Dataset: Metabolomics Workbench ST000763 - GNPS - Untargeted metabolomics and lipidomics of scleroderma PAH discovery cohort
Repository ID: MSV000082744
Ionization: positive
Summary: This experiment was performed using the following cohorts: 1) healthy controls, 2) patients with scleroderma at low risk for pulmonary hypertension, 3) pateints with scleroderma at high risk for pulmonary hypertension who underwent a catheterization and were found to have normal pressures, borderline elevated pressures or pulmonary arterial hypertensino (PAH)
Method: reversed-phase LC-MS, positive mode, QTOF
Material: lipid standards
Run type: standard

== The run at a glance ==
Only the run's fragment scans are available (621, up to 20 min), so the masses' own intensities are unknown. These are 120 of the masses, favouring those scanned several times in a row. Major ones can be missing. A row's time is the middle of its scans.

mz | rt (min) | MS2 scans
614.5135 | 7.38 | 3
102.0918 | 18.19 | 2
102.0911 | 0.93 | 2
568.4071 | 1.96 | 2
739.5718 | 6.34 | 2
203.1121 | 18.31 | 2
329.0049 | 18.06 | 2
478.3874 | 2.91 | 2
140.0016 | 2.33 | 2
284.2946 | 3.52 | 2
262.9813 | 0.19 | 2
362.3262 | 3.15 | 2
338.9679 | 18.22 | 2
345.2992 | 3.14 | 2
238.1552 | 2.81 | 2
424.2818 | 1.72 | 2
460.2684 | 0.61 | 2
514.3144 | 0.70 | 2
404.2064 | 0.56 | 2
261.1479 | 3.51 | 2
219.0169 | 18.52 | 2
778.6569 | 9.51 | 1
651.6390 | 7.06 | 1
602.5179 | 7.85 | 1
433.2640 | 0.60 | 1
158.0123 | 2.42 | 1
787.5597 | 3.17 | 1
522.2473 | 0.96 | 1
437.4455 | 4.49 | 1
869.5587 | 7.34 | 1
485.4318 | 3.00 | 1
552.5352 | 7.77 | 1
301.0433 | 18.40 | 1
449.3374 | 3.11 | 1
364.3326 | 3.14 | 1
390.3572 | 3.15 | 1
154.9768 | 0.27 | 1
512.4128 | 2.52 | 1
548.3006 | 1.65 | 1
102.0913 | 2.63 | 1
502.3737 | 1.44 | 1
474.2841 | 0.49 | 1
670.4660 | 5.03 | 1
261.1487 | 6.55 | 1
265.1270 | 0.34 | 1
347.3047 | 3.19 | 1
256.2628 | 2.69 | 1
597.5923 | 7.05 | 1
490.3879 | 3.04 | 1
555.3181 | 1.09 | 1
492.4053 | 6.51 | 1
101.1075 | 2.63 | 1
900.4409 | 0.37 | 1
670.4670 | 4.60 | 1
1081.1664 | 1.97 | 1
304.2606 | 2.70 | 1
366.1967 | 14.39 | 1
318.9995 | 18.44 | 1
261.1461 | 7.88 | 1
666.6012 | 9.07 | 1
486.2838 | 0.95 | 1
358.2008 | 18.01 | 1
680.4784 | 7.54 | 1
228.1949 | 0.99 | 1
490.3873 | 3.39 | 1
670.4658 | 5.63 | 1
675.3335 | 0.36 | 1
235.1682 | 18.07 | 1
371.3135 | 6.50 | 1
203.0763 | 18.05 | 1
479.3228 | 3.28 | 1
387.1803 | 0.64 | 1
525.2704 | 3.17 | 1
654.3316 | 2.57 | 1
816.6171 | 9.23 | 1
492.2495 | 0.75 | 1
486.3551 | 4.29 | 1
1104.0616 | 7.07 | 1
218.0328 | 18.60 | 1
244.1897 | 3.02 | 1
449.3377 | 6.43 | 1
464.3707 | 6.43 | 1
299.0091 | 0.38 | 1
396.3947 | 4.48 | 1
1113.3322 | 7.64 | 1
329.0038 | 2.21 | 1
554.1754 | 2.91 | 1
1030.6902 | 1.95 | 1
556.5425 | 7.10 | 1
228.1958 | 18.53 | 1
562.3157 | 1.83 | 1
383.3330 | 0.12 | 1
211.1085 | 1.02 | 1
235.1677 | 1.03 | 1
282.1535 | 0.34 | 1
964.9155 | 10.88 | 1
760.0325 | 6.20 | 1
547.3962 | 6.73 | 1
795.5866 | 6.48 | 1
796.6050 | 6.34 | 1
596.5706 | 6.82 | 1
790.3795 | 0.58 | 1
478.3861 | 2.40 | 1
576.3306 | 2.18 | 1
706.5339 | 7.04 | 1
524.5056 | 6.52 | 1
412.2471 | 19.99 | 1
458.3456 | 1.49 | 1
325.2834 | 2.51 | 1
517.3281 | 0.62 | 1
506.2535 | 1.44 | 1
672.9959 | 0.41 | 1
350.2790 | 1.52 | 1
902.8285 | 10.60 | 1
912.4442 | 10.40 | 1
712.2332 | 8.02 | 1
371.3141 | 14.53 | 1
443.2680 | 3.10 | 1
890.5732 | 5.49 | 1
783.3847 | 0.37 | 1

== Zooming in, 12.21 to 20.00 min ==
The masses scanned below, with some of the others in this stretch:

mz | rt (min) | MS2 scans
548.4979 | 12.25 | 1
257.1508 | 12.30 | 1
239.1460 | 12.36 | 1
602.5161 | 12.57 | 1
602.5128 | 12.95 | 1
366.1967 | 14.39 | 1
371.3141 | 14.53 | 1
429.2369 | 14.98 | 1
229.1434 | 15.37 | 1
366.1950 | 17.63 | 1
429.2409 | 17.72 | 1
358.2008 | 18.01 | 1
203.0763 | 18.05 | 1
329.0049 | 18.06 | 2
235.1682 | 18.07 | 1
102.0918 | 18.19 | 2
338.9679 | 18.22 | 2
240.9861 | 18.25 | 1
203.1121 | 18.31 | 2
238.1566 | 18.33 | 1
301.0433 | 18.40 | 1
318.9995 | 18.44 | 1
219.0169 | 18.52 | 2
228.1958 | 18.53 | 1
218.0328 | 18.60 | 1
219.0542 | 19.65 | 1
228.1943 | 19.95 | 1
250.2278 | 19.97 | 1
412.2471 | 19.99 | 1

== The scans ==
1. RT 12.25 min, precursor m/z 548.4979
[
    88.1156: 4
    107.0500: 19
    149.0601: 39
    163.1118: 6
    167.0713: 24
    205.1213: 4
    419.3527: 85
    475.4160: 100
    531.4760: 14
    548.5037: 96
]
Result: Neutral losses: NH3 to 531.4760. [M+NH4]+ of C35H62O3; probably Irganox 1076, CCCCCCCCCCCCCCCCCCOC(=O)CCc1cc(C(C)(C)C)c(O)c(C(C)(C)C)c1 or a near isomer.
Structure candidates for C35H62O3 [M+NH4]+, most likely first:
- Irganox 1076, CCCCCCCCCCCCCCCCCCOC(=O)CCc1cc(C(C)(C)C)c(O)c(C(C)(C)C)c1, p=39%
- octadecyl 3-(2,3-ditert-butyl-4-hydroxyphenyl)propanoate, CCCCCCCCCCCCCCCCCCOC(=O)CCc1ccc(O)c(C(C)(C)C)c1C(C)(C)C, p=3%
- none of these, p=58%

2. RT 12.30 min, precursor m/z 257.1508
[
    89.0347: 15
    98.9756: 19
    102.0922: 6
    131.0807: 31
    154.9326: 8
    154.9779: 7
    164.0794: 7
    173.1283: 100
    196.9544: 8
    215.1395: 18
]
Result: Neutral losses: C2H2O to 215.1395. Low-mass fragments fit 102.0922 C5H12NO+. Formula candidates: C12H21N2O4+, score 0.13.

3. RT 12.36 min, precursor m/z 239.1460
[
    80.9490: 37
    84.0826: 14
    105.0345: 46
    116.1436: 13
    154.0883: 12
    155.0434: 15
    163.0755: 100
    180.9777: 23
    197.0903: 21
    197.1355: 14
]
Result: Neutral losses: C2H2O to 197.1355.

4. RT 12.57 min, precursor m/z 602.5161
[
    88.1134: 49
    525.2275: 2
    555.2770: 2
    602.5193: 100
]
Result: Low-mass fragments fit 88.1134 C5H14N+. Formula candidates: C38H68NO4+, score 0.35.

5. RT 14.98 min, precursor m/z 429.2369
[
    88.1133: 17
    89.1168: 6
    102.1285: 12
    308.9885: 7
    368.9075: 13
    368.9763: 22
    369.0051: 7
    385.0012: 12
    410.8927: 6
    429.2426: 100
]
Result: Low-mass fragments fit 102.1285 C6H16N+, 88.1133 C5H14N+.

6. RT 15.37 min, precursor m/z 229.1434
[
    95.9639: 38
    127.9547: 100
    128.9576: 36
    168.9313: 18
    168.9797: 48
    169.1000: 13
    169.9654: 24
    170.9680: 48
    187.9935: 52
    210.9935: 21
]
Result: Ion formula probably C12H21O4+. The call may need more than this one scan. Some main peaks are unassigned, so the spectrum may be mixed.

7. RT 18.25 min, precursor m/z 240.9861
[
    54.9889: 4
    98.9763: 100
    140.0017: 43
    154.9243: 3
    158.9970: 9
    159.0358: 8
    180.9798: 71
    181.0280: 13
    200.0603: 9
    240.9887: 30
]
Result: Reads as metal adduct ion.

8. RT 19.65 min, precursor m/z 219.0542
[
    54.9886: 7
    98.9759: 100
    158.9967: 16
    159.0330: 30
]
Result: Reads as metal adduct ion.

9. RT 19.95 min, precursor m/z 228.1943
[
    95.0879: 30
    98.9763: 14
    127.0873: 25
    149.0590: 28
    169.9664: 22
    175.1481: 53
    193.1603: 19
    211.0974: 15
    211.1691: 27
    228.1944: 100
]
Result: Neutral losses: NH3 to 211.1691.

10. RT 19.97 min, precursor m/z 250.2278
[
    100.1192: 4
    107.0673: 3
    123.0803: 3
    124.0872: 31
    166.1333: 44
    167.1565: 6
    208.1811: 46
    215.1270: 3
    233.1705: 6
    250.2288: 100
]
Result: Neutral losses: C3H6 to 208.1811. Ion C15H28N3+, likely [M+H]+ of C15H27N3; structure open.

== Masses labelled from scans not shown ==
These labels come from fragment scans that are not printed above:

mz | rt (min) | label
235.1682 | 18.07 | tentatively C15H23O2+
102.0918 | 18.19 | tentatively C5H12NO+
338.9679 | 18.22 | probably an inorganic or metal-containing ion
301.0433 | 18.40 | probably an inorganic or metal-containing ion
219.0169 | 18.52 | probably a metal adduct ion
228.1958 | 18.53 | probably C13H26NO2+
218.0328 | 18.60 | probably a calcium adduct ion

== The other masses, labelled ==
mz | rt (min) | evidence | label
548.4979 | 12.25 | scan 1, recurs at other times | likely Irganox 1076 or an isomer, C35H62O3 [M+NH4]+, usually a lab contaminant (perhaps background, or a peak's tail)
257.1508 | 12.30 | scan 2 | unknown
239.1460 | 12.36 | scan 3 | unknown
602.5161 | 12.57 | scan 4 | unknown
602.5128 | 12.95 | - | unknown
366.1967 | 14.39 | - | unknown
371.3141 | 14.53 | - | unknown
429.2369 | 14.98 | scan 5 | unknown
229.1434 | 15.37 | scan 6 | tentatively C12H21O4+ (the spectrum may be mixed)
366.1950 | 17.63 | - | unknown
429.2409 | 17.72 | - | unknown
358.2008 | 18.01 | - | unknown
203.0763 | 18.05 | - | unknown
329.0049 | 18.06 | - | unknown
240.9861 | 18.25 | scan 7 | probably a metal adduct ion
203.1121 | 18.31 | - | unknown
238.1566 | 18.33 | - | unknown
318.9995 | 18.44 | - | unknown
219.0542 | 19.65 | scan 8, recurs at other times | probably a metal adduct ion (perhaps background, or a peak's tail)
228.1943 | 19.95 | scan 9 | unknown
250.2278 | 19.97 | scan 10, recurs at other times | probably C15H27N3 [M+H]+ (perhaps background, or a peak's tail)
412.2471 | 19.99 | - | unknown